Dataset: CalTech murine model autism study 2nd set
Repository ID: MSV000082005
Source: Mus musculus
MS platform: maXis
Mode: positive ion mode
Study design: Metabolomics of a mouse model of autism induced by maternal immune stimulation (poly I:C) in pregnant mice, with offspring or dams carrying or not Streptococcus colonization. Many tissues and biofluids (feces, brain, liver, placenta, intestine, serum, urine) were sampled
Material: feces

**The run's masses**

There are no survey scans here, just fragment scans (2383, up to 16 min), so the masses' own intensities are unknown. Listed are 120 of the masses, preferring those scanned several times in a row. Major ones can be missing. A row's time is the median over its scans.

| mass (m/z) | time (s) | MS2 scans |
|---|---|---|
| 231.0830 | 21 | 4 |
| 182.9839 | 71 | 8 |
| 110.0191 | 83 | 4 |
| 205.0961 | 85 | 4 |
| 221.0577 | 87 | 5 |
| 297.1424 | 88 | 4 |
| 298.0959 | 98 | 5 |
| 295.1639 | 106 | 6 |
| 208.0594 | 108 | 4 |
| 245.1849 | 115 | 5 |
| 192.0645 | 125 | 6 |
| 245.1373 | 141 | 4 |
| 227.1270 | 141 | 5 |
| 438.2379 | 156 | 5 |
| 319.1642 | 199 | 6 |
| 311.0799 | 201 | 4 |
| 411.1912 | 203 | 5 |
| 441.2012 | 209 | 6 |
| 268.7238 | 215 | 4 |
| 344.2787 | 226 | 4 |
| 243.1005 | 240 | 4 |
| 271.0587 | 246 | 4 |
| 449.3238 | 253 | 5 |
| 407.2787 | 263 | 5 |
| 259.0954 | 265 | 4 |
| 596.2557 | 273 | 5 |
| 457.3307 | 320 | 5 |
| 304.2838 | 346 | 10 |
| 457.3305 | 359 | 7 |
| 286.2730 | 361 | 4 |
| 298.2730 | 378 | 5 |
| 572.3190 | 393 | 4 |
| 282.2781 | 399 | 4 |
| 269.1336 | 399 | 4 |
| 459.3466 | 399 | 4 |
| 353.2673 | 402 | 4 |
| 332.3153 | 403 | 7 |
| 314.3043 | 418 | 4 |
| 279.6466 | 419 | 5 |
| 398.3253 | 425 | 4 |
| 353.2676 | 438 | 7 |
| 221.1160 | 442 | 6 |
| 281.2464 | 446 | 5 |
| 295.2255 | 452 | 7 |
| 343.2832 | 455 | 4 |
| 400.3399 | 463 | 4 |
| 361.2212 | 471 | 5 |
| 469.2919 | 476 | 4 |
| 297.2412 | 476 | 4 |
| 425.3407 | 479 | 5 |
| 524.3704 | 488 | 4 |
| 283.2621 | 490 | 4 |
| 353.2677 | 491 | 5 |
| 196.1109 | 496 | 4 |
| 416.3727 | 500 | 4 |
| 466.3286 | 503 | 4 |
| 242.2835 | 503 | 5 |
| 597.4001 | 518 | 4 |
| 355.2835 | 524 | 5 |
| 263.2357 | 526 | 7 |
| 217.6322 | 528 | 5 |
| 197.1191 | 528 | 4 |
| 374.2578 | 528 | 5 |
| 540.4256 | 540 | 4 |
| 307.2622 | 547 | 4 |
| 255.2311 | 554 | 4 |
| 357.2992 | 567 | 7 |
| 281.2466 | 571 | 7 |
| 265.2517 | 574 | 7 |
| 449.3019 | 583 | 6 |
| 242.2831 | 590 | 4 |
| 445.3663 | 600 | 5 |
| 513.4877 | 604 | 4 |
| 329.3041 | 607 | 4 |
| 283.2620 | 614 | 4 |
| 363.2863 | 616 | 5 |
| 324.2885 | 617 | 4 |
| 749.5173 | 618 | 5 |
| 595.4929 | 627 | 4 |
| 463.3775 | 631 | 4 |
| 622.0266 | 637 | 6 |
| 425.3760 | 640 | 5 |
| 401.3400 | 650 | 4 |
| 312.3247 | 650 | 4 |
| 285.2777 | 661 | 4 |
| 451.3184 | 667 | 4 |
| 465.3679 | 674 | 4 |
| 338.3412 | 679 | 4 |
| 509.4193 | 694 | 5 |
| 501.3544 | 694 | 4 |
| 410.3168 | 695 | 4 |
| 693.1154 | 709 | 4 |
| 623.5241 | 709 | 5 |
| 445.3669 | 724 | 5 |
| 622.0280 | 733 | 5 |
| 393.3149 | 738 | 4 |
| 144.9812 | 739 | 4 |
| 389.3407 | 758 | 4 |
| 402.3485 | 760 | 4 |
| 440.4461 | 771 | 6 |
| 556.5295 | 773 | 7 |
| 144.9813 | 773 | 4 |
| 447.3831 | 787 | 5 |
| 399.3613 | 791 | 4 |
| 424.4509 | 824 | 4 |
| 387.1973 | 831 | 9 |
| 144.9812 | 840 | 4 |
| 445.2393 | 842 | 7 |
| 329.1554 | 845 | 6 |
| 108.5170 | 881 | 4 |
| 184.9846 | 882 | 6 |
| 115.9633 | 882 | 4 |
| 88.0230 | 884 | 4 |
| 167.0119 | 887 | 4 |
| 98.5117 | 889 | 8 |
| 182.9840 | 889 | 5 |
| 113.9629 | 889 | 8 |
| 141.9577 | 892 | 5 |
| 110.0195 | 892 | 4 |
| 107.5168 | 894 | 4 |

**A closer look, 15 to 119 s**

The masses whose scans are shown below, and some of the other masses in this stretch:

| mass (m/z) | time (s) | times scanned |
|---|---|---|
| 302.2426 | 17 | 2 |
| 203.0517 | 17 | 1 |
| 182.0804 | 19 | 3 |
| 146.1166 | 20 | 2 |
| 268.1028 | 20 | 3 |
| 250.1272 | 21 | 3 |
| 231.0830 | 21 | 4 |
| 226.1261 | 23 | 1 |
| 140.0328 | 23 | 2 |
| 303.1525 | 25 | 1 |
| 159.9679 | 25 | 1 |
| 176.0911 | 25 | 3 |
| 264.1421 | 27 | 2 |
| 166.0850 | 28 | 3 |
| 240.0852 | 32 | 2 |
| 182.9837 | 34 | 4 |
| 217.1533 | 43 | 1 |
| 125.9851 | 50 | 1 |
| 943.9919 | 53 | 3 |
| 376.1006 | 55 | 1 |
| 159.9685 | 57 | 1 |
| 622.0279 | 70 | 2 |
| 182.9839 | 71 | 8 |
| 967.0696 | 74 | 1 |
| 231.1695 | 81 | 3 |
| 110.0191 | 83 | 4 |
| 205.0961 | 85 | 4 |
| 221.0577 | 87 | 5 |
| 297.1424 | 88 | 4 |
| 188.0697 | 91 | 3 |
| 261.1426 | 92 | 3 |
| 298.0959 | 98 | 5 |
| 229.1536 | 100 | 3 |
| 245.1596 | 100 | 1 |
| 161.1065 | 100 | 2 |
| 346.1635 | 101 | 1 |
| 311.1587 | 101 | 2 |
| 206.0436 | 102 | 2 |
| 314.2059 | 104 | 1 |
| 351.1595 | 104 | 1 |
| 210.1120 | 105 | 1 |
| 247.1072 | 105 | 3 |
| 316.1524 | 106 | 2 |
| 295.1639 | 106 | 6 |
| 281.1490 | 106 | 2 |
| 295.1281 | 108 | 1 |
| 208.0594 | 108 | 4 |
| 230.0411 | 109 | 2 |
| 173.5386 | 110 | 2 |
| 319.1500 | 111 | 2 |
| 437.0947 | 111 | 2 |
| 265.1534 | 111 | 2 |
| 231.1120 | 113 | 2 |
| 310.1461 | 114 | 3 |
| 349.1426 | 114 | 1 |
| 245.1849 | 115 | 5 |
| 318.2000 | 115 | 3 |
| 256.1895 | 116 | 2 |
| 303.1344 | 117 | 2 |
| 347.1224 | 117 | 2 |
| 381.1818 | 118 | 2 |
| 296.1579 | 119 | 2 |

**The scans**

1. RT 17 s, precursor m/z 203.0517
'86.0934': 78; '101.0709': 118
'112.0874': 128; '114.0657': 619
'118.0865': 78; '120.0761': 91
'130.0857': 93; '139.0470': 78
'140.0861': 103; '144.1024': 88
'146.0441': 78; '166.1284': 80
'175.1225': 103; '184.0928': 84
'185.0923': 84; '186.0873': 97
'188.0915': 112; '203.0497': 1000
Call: Unassigned.

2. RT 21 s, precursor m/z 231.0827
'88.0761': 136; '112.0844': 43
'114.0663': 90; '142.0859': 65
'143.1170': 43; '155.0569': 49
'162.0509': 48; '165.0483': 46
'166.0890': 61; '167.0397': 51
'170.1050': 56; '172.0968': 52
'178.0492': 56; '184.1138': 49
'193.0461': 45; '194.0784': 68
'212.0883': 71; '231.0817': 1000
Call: Ion formula probably C8H16NaO6+. Another ion of the same compound would help confirm this.

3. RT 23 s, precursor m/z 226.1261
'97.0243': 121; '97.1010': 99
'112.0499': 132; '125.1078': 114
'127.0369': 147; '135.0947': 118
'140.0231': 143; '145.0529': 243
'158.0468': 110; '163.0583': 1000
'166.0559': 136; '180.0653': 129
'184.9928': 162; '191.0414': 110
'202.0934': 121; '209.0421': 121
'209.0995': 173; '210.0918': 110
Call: Mass differences fit NH3 to 209.0995. Low-mass fragments fit 97.1010 C7H13+.

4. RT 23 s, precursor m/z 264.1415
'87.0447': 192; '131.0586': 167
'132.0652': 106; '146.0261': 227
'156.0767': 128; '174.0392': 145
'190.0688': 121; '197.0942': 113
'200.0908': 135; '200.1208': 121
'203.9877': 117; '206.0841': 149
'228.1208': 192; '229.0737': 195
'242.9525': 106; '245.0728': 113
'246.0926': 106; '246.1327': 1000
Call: Ion formula probably C11H22NO6+. A better scan would help confirm this.

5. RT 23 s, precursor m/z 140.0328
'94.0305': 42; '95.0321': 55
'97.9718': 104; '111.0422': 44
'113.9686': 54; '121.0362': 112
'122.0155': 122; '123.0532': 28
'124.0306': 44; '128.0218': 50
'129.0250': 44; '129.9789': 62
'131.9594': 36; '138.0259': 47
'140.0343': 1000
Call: Ion formula probably C6H6NO3+. A better scan would help confirm this.

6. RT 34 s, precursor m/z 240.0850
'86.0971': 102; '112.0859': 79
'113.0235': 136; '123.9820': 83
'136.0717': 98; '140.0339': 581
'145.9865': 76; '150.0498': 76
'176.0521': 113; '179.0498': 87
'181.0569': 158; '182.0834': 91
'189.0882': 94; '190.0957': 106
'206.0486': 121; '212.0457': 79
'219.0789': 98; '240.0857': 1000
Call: Ion formula probably C11H14NO5+. A better scan would help confirm this.

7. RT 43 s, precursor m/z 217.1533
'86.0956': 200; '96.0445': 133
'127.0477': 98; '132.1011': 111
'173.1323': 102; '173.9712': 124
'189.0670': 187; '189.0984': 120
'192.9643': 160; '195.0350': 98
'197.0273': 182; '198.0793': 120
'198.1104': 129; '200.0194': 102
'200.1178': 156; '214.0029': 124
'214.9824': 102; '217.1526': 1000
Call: Ion formula probably C10H21N2O3+. A better scan would help confirm this.

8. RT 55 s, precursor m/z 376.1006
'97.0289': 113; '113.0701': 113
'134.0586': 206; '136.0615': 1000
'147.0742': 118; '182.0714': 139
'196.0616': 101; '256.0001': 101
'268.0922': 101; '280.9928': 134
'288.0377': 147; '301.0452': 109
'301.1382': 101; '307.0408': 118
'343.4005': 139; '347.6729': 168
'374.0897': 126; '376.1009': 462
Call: Ion formula probably C12H19N5O7P+. (p = 0.58).
Peak formulas, by exact mass: 97.0289 = C5H5O2+; 113.0701 = C5H9N2O+; 136.0615 = C5H6N5+; 256.0001 = C9H7NO6P+; 288.0377 = C9H11N3O6P+ (C3H8N2O lost); 307.0408 = C8H12N4O7P+ (C4H7N lost); 376.1009 = precursor
Possible structures for C12H18N5O7P [M+H]+ (probability): 0.20 CCOP(=O)(O)OCC1OC(n2cnc3c(N)ncnc32)C(O)C1O; 0.05 COP(=O)(OC)OCC1OC(n2cnc3c(N)ncnc32)C(O)C1O; 0.03 COP(=O)(COC1(n2cnc3c(N)ncnc32)OCC(O)C1O)OC; 0.72 not listed

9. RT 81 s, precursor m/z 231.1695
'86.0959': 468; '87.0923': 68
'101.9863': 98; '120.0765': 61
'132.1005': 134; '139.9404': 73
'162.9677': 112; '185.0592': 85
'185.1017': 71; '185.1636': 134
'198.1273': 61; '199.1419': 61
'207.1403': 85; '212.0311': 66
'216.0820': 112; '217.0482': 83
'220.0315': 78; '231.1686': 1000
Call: Ion C11H23N2O3+, likely [M+H]+ of C11H22N2O3; structure open.

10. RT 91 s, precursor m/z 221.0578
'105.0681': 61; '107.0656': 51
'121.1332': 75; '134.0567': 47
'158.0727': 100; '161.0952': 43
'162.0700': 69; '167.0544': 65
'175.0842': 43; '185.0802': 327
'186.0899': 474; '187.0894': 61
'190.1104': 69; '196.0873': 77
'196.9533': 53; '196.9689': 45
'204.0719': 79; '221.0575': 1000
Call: Ion C10H10ClN4+, likely [M+H]+ of C10H9ClN4; structure open. A better scan would help confirm this. (p = 0.91).
Peak formulas, by exact mass: 185.0802 = C10H9N4+ (HCl lost); 186.0899 = C10H10N4+•; 221.0575 = precursor

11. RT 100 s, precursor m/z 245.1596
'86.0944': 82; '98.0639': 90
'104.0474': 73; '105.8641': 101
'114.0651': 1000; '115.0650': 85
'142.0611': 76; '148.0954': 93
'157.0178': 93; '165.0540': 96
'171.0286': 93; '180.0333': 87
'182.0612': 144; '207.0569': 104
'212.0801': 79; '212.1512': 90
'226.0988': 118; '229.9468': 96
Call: Low-mass fragments fit 148.0954 C6H14NO3+, 114.0651 C4H8N3O+.

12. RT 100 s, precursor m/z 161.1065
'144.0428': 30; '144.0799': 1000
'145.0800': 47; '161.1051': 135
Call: Ion C10H13N2+, likely [M+H]+ of C10H12N2; structure open. (p = 0.90). Likely class: Indoles and derivatives. A better scan would help confirm this.
Peak formulas, by exact mass: 144.0799 = C10H10N+ (NH3 lost); 161.1051 = precursor
Possible structures for C10H12N2 [M+H]+ (probability): 0.18 Tryptamine, NCCc1c[nH]c2ccccc12; 0.82 not listed

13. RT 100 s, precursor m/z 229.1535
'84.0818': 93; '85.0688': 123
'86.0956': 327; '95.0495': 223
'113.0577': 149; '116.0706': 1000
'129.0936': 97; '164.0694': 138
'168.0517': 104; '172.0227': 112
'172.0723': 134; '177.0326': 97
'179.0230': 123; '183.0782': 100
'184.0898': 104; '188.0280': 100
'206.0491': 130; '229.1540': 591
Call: Ion C11H21N2O3+, likely [M+H]+ of C11H20N2O3; structure open. (p = 0.84).
Peak formulas, by exact mass: 86.0956 = C5H12N+; 95.0495 = C6H7O+; 116.0706 = C5H10NO2+; 229.1540 = precursor
Possible structures for C11H20N2O3 [M+H]+ (probability): 0.10 H-Ile-Pro-OH, CCC(C)C(N)C(=O)N1CCCC1C(=O)O; 0.90 not listed

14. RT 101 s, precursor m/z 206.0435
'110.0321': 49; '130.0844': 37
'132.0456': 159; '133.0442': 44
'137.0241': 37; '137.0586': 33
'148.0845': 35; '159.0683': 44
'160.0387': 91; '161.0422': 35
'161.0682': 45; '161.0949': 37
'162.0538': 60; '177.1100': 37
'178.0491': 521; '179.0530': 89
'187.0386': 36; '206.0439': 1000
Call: Ion C10H8NO4+, likely [M+H]+ of C10H7NO4; structure open. (p = 0.89).
Peak formulas, by exact mass: 160.0387 = C9H6NO2+ (CH2O2 lost); 162.0538 = C9H8NO2+ (CO2 lost); 178.0491 = C9H8NO3+ (CO lost); 206.0439 = precursor
Possible structures for C10H7NO4 [M+H]+ (probability): 0.34 xanthurenic acid, O=C(O)c1cc(O)c2cccc(O)c2n1; 0.07 6-hydroxykynurenic acid, O=C(O)c1cc(=O)c2cc(O)ccc2[nH]1; 0.04 6,7-dihydroxyquinoline-3-carboxylic acid, O=C(O)c1cnc2cc(O)c(O)cc2c1; 0.55 not listed

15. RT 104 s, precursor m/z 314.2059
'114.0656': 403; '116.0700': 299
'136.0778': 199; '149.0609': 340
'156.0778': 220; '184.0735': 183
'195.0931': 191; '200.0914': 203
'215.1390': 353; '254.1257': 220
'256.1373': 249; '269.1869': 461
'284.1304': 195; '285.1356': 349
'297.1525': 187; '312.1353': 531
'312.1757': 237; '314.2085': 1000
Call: Low-mass fragments fit 116.0700 C5H10NO2+.

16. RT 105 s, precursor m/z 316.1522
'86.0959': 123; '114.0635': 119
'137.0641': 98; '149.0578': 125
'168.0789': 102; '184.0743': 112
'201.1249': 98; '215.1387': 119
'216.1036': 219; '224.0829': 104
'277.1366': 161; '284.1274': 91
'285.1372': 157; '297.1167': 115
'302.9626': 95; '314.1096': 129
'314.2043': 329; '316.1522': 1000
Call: Low-mass fragments fit 86.0959 C5H12N+.

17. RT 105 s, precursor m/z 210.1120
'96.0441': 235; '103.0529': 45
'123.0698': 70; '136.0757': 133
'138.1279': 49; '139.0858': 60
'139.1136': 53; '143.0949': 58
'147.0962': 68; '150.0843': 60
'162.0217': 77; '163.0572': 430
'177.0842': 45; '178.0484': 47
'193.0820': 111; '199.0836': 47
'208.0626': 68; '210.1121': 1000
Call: Ion C11H16NO3+, likely [M+H]+ of C11H15NO3; structure open.

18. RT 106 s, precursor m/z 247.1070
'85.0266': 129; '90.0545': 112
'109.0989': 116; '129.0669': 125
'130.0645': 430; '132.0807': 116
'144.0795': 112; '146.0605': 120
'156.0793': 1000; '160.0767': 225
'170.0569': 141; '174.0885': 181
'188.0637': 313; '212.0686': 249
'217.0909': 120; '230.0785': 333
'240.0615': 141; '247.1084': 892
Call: Mass differences fit H2O + NH3 to 212.0686. Low-mass fragments fit 156.0793 C11H10N+, 144.0795 C10H10N+, 132.0807 C9H10N+, 130.0645 C9H8N+.

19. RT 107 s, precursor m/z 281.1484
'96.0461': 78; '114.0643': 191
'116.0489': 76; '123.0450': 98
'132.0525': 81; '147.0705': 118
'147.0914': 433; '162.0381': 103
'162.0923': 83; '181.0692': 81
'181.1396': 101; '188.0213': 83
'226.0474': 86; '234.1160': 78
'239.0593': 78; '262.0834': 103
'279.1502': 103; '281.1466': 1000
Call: Low-mass fragments fit 116.0489 C8H6N+.

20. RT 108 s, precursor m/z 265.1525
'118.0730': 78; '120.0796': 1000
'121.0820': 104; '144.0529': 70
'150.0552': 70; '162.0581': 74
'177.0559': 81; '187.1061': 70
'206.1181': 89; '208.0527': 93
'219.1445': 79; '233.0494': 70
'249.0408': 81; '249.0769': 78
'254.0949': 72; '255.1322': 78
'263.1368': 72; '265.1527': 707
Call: Ion formula probably C14H21N2O3+. A better scan would help confirm this. (p = 0.78).
Peak formulas, by exact mass: 120.0796 = C8H10N+; 150.0552 = C8H8NO2+; 187.1061 = C8H15N2O3+ (C6H6 lost); 265.1527 = precursor

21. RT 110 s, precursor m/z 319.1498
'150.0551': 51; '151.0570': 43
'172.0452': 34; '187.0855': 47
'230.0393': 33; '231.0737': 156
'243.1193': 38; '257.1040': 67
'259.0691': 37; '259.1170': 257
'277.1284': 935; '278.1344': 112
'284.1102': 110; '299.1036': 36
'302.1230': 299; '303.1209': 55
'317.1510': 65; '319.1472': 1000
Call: Mass differences fit NH3 to 302.1230. Candidate ion formulas, none certain: C13H23N2O7+ 0.56. If C13H23N2O7+: peaks explained: 302.1230 C13H20NO7+, 284.1102 C13H18NO6+, 277.1284 C12H21O7+, 259.1170 C12H19O6+, 187.0855 C11H11N2O+, 150.0551 C8H8NO2+.

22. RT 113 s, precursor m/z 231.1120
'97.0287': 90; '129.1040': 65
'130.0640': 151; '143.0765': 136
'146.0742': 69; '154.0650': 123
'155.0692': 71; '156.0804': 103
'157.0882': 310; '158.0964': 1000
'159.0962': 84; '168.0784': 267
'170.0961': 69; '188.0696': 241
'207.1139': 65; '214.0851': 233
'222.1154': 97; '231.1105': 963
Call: Ion C13H15N2O2+, likely [M+H]+ of C13H14N2O2; structure open. (p = 0.82).
Peak formulas, by exact mass: 97.0287 = C5H5O2+; 130.0640 = C9H8N+; 154.0650 = C11H8N+ (C2H7NO2 lost); 156.0804 = C11H10N+ (C2H5NO2 lost); 157.0882 = C11H11N+•; 158.0964 = C11H12N+ (C2H3NO2 lost); 170.0961 = C12H12N+ (CH3NO2 lost); 188.0696 = C11H10NO2+ (C2H5N lost); 214.0851 = C13H12NO2+ (NH3 lost); 231.1105 = precursor
Possible structures for C13H14N2O2 [M+H]+ (probability): 0.21 Tetrahydroharman-3-carboxylic acid, CC1NC(C(=O)O)Cc2c1[nH]c1ccccc21; 0.03 CC1Cc2c([nH]c3ccccc23)C(C(=O)O)N1; 0.76 not listed

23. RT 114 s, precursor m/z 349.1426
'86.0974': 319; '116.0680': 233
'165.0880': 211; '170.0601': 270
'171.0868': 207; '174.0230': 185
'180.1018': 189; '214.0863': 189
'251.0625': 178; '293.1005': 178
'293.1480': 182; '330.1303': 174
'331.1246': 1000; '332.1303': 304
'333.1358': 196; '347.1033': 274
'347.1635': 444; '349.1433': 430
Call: Not annotated.

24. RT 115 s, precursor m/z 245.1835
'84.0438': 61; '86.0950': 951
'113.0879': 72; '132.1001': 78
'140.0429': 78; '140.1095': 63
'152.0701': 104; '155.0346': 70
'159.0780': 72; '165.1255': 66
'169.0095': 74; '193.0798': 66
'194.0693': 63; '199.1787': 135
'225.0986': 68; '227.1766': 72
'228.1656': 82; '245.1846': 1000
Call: Ion C12H25N2O3+, likely [M+H]+ of C12H24N2O3; structure open. (p = 0.82). Likely class: Carboxylic acids and derivatives. A better scan would help confirm this.
Peak formulas, by exact mass: 84.0438 = C4H6NO+; 86.0950 = C5H12N+; 165.1255 = C11H17O+; 199.1787 = C11H23N2O+ (CH2O2 lost); 245.1846 = precursor
Possible structures for C12H24N2O3 [M+H]+ (probability): 0.15 Leucylleucine, CC(C)CC(N)C(=O)NC(CC(C)C)C(=O)O; 0.08 H-Leu-Ile-OH, CCC(C)C(NC(=O)C(N)CC(C)C)C(=O)O; 0.77 not listed

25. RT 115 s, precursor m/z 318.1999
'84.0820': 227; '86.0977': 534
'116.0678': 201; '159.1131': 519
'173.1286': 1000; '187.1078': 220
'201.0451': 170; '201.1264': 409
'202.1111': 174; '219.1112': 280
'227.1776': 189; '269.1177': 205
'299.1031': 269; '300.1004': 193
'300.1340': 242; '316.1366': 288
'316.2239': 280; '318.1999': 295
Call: Ion formula probably C14H28N3O5+. A better scan would help confirm this.

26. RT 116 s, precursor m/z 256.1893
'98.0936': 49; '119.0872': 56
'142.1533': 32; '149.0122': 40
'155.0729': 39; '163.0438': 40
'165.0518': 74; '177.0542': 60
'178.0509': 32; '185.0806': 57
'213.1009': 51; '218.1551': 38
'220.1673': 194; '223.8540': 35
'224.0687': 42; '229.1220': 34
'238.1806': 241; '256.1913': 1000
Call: Ion formula C14H26NO3+; adduct and structure open.

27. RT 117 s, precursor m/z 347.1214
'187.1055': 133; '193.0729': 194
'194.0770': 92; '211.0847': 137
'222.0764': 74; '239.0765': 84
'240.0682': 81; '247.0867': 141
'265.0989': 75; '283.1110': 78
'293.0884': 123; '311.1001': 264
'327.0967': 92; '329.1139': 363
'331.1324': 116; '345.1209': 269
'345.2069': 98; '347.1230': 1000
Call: Ion formula probably C17H19N2O6+. A better scan would help confirm this.

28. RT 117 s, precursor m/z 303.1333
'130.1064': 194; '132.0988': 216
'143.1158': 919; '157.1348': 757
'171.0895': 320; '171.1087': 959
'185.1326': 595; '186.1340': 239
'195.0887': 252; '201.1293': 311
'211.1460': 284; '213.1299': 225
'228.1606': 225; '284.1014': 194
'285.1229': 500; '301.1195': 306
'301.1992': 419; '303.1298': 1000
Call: Mass differences fit H2O to 285.1229.

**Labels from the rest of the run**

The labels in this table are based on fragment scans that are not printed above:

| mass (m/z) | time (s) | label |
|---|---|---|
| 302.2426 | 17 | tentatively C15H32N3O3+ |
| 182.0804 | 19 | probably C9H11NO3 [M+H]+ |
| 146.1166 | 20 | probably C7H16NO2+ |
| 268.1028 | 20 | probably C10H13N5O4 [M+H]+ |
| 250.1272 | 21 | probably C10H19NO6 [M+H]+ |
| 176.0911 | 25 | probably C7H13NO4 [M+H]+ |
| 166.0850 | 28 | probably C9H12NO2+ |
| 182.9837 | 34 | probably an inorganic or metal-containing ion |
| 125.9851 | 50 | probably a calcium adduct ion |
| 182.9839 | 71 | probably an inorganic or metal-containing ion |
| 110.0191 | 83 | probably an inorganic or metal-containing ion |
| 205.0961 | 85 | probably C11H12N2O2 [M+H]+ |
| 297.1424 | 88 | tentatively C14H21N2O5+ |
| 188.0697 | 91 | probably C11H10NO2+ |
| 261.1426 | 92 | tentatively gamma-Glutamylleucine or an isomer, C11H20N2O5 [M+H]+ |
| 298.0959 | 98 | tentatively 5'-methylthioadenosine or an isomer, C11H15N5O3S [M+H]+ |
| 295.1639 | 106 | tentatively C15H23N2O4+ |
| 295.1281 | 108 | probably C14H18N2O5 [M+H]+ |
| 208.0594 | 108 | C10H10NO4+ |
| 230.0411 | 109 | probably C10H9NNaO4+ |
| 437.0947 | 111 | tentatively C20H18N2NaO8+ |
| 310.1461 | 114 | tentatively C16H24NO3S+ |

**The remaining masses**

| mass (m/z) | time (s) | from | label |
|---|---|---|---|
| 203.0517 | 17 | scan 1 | unlabelled |
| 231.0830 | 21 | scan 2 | tentatively C8H16NaO6+ |
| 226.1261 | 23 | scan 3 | unlabelled |
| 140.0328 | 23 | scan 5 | tentatively C6H6NO3+ |
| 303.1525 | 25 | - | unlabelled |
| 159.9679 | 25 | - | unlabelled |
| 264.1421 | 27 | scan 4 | tentatively C11H22NO6+ |
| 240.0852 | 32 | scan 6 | tentatively C11H14NO5+ |
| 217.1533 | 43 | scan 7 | tentatively C10H21N2O3+ |
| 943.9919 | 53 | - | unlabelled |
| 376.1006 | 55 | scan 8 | tentatively C12H19N5O7P+ |
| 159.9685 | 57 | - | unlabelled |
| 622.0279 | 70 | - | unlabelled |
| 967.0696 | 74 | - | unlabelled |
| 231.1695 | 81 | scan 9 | probably C11H22N2O3 [M+H]+ |
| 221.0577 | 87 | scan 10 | probably C10H9ClN4 [M+H]+ |
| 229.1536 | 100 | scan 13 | probably C11H20N2O3 [M+H]+ |
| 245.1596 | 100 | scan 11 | unlabelled |
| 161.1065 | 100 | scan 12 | probably C10H12N2 [M+H]+ |
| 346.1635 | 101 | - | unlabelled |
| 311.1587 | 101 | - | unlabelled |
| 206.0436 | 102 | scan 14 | probably C10H7NO4 [M+H]+ |
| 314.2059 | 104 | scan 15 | unlabelled |
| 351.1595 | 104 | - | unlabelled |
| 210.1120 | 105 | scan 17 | probably C11H15NO3 [M+H]+ |
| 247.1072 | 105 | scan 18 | unlabelled |
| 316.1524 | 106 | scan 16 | unlabelled |
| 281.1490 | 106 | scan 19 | unlabelled |
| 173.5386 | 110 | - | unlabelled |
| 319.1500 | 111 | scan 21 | unlabelled |
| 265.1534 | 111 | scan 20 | tentatively C14H21N2O3+ |
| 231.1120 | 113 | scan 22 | probably C13H14N2O2 [M+H]+ |
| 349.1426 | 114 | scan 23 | unlabelled |
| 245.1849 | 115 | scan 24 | probably C12H24N2O3 [M+H]+ |
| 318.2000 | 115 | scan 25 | tentatively C14H28N3O5+ |
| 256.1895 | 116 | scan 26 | probably C14H26NO3+ |
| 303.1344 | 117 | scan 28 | unlabelled |
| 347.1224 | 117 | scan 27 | tentatively C17H19N2O6+ |
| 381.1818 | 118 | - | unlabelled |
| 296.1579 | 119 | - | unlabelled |